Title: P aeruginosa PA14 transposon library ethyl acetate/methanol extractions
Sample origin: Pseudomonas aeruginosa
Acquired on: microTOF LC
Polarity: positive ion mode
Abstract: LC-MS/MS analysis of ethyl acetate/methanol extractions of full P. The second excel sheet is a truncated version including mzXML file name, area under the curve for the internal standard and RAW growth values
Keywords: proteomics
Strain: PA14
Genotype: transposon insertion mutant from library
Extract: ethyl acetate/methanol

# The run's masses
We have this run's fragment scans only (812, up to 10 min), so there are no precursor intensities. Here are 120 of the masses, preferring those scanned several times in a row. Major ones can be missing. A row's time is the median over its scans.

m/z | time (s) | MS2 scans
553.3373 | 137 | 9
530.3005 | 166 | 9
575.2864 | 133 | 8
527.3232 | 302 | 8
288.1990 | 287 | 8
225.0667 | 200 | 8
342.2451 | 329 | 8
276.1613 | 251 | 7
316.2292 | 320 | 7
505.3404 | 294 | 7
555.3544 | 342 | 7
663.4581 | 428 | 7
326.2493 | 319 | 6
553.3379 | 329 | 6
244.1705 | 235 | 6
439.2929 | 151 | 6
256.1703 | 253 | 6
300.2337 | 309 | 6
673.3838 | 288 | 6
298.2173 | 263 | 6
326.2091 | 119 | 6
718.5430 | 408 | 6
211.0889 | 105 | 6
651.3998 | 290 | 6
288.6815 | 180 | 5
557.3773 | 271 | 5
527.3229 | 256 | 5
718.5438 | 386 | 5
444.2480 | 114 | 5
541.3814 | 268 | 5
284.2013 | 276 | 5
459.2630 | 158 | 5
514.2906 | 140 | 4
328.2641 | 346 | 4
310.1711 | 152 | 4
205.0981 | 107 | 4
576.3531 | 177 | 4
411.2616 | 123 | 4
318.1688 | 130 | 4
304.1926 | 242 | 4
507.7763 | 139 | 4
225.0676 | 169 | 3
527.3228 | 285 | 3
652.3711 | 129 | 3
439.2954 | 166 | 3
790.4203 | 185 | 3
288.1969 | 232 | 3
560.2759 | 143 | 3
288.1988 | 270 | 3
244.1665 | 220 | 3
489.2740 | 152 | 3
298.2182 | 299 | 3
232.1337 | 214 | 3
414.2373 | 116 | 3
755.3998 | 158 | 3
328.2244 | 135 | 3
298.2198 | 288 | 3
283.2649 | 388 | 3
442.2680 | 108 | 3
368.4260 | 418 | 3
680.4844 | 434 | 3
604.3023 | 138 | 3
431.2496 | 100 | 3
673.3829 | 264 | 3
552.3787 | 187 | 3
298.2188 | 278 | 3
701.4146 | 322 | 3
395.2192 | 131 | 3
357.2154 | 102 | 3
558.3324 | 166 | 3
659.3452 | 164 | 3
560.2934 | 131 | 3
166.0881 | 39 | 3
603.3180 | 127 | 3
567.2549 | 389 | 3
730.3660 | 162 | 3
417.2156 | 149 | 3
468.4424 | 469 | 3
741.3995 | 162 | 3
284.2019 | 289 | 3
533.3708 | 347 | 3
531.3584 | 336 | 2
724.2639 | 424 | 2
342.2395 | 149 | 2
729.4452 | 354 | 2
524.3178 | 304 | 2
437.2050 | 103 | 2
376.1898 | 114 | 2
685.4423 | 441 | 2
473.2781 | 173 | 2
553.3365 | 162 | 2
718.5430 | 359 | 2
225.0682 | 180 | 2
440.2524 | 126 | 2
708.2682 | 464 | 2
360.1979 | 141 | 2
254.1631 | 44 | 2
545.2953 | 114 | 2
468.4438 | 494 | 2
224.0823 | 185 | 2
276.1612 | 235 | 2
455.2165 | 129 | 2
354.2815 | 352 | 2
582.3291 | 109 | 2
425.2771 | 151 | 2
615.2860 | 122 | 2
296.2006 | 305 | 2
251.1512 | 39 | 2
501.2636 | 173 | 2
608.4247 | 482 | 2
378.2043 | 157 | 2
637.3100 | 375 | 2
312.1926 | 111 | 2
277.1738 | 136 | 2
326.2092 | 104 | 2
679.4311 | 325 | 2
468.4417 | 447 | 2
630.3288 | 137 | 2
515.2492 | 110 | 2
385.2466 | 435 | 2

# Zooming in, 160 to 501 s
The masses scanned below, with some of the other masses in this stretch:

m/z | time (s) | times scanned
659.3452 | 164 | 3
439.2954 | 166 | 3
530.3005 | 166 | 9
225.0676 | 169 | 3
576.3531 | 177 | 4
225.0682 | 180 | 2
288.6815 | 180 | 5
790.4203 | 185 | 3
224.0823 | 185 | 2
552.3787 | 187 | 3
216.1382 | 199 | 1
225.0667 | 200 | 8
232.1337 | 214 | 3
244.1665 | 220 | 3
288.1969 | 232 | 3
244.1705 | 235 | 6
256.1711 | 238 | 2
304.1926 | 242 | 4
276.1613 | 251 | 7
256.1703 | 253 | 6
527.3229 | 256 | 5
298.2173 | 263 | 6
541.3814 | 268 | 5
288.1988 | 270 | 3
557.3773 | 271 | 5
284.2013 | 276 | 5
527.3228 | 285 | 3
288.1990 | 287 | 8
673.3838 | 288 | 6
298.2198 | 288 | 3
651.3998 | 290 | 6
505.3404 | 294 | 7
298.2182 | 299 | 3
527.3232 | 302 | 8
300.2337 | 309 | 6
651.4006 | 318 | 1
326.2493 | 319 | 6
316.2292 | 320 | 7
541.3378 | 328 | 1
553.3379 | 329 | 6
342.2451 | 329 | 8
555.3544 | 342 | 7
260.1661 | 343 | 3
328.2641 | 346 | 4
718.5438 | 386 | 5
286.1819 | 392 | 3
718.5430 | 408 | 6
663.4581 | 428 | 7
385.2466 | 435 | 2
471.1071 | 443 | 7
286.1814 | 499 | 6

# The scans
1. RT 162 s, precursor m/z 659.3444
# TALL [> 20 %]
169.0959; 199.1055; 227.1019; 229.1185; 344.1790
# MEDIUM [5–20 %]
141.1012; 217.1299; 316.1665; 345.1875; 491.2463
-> Likely formula C32H46N6O9 ([M+H]+, ion C32H47N6O9+). Class: Carboxylic acids and derivatives.
Annotated peaks: 217.1299 C8H17N4O3+; 141.1012 C7H13N2O+
Structure candidates for C32H46N6O9 [M+H]+, most likely first: CC(N)C(=O)N1CCCC1C(=O)NC(Cc1ccccc1)C(=O)N1CCCC1C(=O)NC(CCC(=O)O)C(=O)NC(C(=O)O)C(C)C (in silico) 0.22; other 0.78

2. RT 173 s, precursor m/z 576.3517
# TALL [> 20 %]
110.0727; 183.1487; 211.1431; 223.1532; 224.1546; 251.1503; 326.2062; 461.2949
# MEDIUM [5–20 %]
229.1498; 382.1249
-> Likely formula C28H45N7O6 ([M+H]+, ion C28H46N7O6+). Class: Polypeptides.
Annotated peaks: 211.1431 C11H19N2O2+; 183.1487 C10H19N2O+
Structure candidates for C28H45N7O6 [M+H]+, most likely first: CC(C)CC(NC(=O)C1CCCN1C(=O)C(CC(C)C)NC(=O)C(N)Cc1cnc[nH]1)C(=O)N1CCCC1C(=O)O 0.13; CCC(C)C(NC(=O)C1CCCN1C(=O)C(NC(=O)C(N)Cc1cnc[nH]1)C(C)CC)C(=O)N1CCCC1C(=O)O (in silico) 0.04; CCC(C)C(NC(=O)C(N)Cc1cnc[nH]1)C(=O)N1CCCC1C(=O)NC(CC(C)C)C(=O)N1CCCC1C(=O)O (in silico) 0.03; other 0.80

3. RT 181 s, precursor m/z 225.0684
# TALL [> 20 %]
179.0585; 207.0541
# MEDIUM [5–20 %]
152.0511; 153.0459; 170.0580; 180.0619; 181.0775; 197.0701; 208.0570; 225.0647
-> C13H8N2O2, seen as [M+H]+; assigned to phenazine-1-carboxylic acid, O=C(O)c1cccc2nc3ccccc3nc12. Class: Diazanaphthalenes.
Annotated peaks: 225.0647 C13H9N2O2+ (precursor); 207.0541 C13H7N2O+; 197.0701 C12H9N2O+; 181.0775 C12H9N2+; 179.0585 C12H7N2+; 170.0580 C11H8NO+; 152.0511 C11H6N+
Structure candidates for C13H8N2O2 [M+H]+, most likely first: phenazine-1-carboxylic acid, O=C(O)c1cccc2nc3ccccc3nc12 0.93; other 0.07

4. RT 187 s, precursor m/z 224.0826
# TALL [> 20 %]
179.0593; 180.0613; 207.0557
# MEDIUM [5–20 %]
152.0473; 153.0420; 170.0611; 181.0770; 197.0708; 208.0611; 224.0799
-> C13H9N3O, seen as [M+H]+; assigned to phenazine-1-carboxamide, NC(=O)c1cccc2nc3ccccc3nc12. Class: Diazanaphthalenes.
Annotated peaks: 224.0799 C13H10N3O+ (precursor); 207.0557 C13H7N2O+; 197.0708 C12H9N2O+; 181.0770 C12H9N2+; 179.0593 C12H7N2+; 170.0611 C11H8NO+
Structure candidates for C13H9N3O [M+H]+, most likely first: phenazine-1-carboxamide, NC(=O)c1cccc2nc3ccccc3nc12 0.95; other 0.05

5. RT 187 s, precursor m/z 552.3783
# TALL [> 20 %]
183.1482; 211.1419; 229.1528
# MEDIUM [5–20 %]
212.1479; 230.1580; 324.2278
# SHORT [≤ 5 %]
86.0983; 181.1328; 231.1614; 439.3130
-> Likely formula C28H49N5O6 ([M+H]+, ion C28H50N5O6+).
Annotated peaks: 229.1528 C11H21N2O3+; 183.1482 C10H19N2O+
Structure candidates for C28H49N5O6 [M+H]+, most likely first: CC(C)CC(N)C(=O)N1CCCC1C(=O)NC(CC(C)C)C(=O)N1CCCC1C(=O)NC(CC(C)C)C(=O)O 0.33; CCC(C)C(N)C(=O)N1CCCC1C(=O)NC(C(=O)N1CCCC1C(=O)NC(C(=O)O)C(C)CC)C(C)CC (in silico) 0.10; other 0.57

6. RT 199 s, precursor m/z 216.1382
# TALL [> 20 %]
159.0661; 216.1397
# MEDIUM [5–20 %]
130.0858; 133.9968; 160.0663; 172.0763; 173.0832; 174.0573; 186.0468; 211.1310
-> Likely formula C14H17NO ([M+H]+, ion C14H18NO+). Class: Quinolines and derivatives.
Annotated peaks: 216.1397 C14H18NO+ (precursor); 172.0763 C11H10NO+

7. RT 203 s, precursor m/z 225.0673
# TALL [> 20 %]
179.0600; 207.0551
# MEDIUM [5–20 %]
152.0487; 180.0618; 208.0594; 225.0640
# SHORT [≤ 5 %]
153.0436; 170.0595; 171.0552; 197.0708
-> C13H8N2O2, seen as [M+H]+; assigned to phenazine-1-carboxylic acid, O=C(O)c1cccc2nc3ccccc3nc12. Class: Diazanaphthalenes.
Annotated peaks: 225.0640 C13H9N2O2+ (precursor); 207.0551 C13H7N2O+; 197.0708 C12H9N2O+; 179.0600 C12H7N2+; 170.0595 C11H8NO+; 152.0487 C11H6N+
Structure candidates for C13H8N2O2 [M+H]+, most likely first: phenazine-1-carboxylic acid, O=C(O)c1cccc2nc3ccccc3nc12 0.96; other 0.04

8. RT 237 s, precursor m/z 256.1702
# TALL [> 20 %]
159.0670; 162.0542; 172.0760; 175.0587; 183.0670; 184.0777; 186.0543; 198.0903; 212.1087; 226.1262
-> Composition C17H22NO+; not identified further. Class: Quinolines and derivatives.
Annotated peaks: 212.1087 C14H14NO+; 198.0903 C13H12NO+; 184.0777 C12H10NO+; 172.0760 C11H10NO+

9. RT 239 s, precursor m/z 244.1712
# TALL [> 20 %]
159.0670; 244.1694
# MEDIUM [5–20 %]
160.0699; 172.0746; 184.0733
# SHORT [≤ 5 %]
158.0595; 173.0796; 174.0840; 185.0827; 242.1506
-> C16H21NO, seen as [M+H]+; assigned to HHQ, CCCCCCCc1cc(=O)c2ccccc2[nH]1. Class: Quinolines and derivatives.
Annotated peaks: 244.1694 C16H22NO+ (precursor); 172.0746 C11H10NO+ (piece *CCc1cc(=O)c2ccccc2[nH]1)
Structure candidates for C16H21NO [M+H]+, most likely first: HHQ, CCCCCCCc1cc(=O)c2ccccc2[nH]1 0.97; other 0.03

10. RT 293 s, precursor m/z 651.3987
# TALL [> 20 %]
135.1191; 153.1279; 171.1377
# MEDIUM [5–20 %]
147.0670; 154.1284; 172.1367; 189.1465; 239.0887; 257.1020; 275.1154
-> Composition C32H59O13+; not identified further. Class: Fatty Acyls.
Annotated peaks: 275.1154 C12H19O7+; 257.1020 C12H17O6+; 239.0887 C12H15O5+; 189.1465 C10H21O3+; 171.1377 C10H19O2+; 153.1279 C10H17O+; 147.0670 C6H11O4+

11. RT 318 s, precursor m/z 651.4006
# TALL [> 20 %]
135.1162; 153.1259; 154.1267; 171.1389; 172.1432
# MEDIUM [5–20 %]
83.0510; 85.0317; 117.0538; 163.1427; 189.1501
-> Likely formula C32H58O13 ([M+H]+, ion C32H59O13+). Class: Fatty Acyls.
Annotated peaks: 189.1501 C10H21O3+; 171.1389 C10H19O2+; 153.1259 C10H17O+; 135.1162 C10H15+; 117.0538 C5H9O3+
Structure candidates for C32H58O13 [M+H]+, most likely first: Rha-Rha-C10-C10, CCCCCCCC(CC(=O)O)OC(=O)CC(CCCCCCC)OC1OC(C)C(O)C(O)C1OC1OC(C)C(O)C(O)C1O 0.50; CCCCCCCC(CC(=O)O)OC(=O)CC(CCCCCCC)OC1OC(C)C(O)C(OC2OC(C)C(O)C(O)C2O)C1O 0.08; other 0.42

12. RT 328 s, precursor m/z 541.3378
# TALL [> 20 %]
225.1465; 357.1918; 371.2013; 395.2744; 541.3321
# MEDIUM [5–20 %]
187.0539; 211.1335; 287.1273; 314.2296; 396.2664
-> Likely formula C27H50O9 ([M+Na]+, ion C27H50NaO9+). Class: Fatty Acyls.
Annotated peaks: 541.3321 C27H50NaO9+ (precursor); 395.2744 C21H40NaO5+; 371.2013 C17H32NaO7+; 211.1335 C12H19O3+
Structure candidates for C27H50O9 [M+Na]+, most likely first: CCCCCCCCC(CC(=O)OC(CCCCCCC)CC(=O)O)OC1OC(C)C(O)C(O)C1O 0.07; CCCCCCCCC(CC(=O)O)OC(=O)CC(CCCCCCC)OC1OC(C)C(O)C(O)C1O (in silico) 0.06; other 0.87

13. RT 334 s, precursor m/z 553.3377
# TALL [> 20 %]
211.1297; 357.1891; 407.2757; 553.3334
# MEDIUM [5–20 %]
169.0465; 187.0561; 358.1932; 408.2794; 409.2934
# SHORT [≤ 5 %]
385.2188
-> Likely formula C28H50O9 ([M+Na]+, ion C28H50NaO9+). Class: Fatty Acyls.
Annotated peaks: 553.3334 C28H50NaO9+ (precursor); 407.2757 C22H40NaO5+; 211.1297 C10H20NaO3+; 169.0465 C6H10NaO4+
Structure candidates for C28H50O9 [M+Na]+, most likely first: CCCCCCC=CCC(CC(=O)OC(CCCCCCC)CC(=O)O)OC1OC(C)C(O)C(O)C1O 0.12; CCCCCCCC=CC(CC(=O)O)OC(=O)CC(CCCCCCC)OC1OC(C)C(O)C(O)C1O (in silico) 0.11; other 0.77

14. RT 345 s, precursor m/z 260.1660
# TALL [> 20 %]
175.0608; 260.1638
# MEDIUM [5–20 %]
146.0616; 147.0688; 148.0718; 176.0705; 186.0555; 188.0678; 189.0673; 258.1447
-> Likely formula C16H21NO2 ([M+H]+, ion C16H22NO2+).
Annotated peaks: 260.1638 C16H22NO2+ (precursor); 176.0705 C10H10NO2+; 146.0616 C9H8NO+
Structure candidates for C16H21NO2 [M+H]+, most likely first: 2-heptyl-3-hydroxy-4(1H)-Quinolone, CCCCCCCc1nc2ccccc2c(O)c1O 0.36; other 0.64

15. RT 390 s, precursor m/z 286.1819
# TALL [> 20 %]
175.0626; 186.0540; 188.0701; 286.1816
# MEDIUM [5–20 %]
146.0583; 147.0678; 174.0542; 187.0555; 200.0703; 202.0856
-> Likely formula C18H23NO2 ([M+H]+, ion C18H24NO2+). Class: Quinolines and derivatives.
Annotated peaks: 286.1816 C18H24NO2+ (precursor); 202.0856 C12H12NO2+; 200.0703 C12H10NO2+; 188.0701 C11H10NO2+; 186.0540 C11H8NO2+; 174.0542 C10H8NO2+; 146.0583 C9H8NO+

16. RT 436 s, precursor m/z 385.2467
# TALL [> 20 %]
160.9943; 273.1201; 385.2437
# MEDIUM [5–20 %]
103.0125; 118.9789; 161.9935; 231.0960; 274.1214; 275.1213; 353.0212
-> Likely formula C19H36N4S2 ([M+H]+, ion C19H37N4S2+). This scan alone may not settle the call.
Annotated peaks: 385.2437 C19H37N4S2+ (precursor); 273.1201 C11H21N4S2+; 231.0960 C10H19N2S2+
Structure candidates for C19H36N4S2 [M+H]+, most likely first: 6-(dioctylamino)-1H-1,3,5-triazine-2,4-dithione, CCCCCCCCN(CCCCCCCC)c1nc(=S)[nH]c(=S)[nH]1 0.13; 4,6-bis(octylsulfanyl)-1,3,5-triazin-2-amine, CCCCCCCCSc1nc(N)nc(SCCCCCCCC)n1 0.06; 6-[bis(2-ethylhexyl)amino]-1H-1,3,5-triazine-2,4-dithione, CCCCC(CC)CN(CC(CC)CCCC)c1nc(=S)[nH]c(=S)[nH]1 0.04; other 0.77

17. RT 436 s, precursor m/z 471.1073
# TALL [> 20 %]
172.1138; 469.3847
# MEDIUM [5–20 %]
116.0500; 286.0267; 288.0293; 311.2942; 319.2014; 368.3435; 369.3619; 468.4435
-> Tentative composition C26H16N4NaO4+. This ion alone may not settle the call. Much of the strong signal is not assigned to this ion.

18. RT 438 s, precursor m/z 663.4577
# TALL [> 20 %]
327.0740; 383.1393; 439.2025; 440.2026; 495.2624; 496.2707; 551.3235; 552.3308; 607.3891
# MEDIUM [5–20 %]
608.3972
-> Likely Tris(2,4-di-tert-butylphenyl)phosphate, CC(C)(C)c1ccc(OP(=O)(Oc2ccc(C(C)(C)C)cc2C(C)(C)C)Oc2ccc(C(C)(C)C)cc2C(C)(C)C)c(C(C)(C)C)c1 (C42H63O4P, [M+H]+). Class: Organic phosphoric acids and derivatives.
Annotated peaks: 607.3891 C38H56O4P+; 551.3235 C34H48O4P+; 495.2624 C30H40O4P+; 439.2025 C26H32O4P+; 383.1393 C22H24O4P+
Structure candidates for C42H63O4P [M+H]+, most likely first: Tris(2,4-di-tert-butylphenyl)phosphate, CC(C)(C)c1ccc(OP(=O)(Oc2ccc(C(C)(C)C)cc2C(C)(C)C)Oc2ccc(C(C)(C)C)cc2C(C)(C)C)c(C(C)(C)C)c1 0.82; other 0.18

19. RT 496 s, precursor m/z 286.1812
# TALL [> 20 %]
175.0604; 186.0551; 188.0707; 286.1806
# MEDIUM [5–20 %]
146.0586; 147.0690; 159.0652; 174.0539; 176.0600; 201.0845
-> Likely formula C18H23NO2 ([M+H]+, ion C18H24NO2+). Class: Quinolines and derivatives.
Annotated peaks: 286.1806 C18H24NO2+ (precursor); 188.0707 C11H10NO2+; 186.0551 C11H8NO2+; 174.0539 C10H8NO2+; 146.0586 C9H8NO+

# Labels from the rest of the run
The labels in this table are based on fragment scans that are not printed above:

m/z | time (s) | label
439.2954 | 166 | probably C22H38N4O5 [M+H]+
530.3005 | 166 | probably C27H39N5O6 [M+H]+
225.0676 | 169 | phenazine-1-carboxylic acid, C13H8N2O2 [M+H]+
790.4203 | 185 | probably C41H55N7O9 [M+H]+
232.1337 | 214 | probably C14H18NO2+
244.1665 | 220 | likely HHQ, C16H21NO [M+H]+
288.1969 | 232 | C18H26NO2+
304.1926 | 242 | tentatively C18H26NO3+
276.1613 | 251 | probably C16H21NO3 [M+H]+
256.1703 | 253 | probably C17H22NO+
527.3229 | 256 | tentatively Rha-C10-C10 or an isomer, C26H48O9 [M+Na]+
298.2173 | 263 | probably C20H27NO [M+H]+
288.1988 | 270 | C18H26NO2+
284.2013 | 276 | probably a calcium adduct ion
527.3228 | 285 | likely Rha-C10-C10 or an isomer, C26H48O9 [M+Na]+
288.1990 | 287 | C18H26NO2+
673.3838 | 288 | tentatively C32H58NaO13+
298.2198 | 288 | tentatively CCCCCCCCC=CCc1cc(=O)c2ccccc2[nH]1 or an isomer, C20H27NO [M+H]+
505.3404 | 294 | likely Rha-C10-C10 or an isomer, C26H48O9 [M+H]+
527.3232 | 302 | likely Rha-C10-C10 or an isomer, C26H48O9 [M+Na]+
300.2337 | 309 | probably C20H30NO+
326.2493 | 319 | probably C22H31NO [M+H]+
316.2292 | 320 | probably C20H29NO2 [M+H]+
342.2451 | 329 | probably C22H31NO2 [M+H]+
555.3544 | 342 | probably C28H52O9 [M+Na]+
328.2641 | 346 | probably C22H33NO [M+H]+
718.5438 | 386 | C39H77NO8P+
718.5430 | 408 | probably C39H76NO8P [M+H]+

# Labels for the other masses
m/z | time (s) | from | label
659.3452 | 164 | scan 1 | probably C32H46N6O9 [M+H]+
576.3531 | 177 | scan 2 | probably C28H45N7O6 [M+H]+
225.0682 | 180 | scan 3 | phenazine-1-carboxylic acid, C13H8N2O2 [M+H]+
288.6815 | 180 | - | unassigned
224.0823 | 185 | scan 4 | phenazine-1-carboxamide, C13H9N3O [M+H]+
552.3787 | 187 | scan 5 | probably C28H49N5O6 [M+H]+
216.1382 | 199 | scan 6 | probably C14H17NO [M+H]+
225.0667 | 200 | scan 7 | phenazine-1-carboxylic acid, C13H8N2O2 [M+H]+
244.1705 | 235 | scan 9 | HHQ, C16H21NO [M+H]+
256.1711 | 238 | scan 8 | C17H22NO+
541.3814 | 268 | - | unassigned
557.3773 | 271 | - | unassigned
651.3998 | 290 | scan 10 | C32H59O13+
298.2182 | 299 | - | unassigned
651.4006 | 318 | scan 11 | probably C32H58O13 [M+H]+
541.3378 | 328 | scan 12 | probably C27H50O9 [M+Na]+
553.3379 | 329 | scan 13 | probably C28H50O9 [M+Na]+
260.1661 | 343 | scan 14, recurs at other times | probably C16H21NO2 [M+H]+ (perhaps background, or a peak's tail)
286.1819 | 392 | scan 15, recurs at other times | probably C18H23NO2 [M+H]+ (perhaps background, or a peak's tail)
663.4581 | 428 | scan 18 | likely Tris(2,4-di-tert-butylphenyl)phosphate, C42H63O4P [M+H]+, usually a lab contaminant
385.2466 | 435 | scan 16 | probably C19H36N4S2 [M+H]+
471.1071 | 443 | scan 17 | tentatively C26H16N4NaO4+ (the spectrum may be mixed)
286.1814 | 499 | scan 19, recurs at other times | probably C18H23NO2 [M+H]+ (perhaps background, or a peak's tail)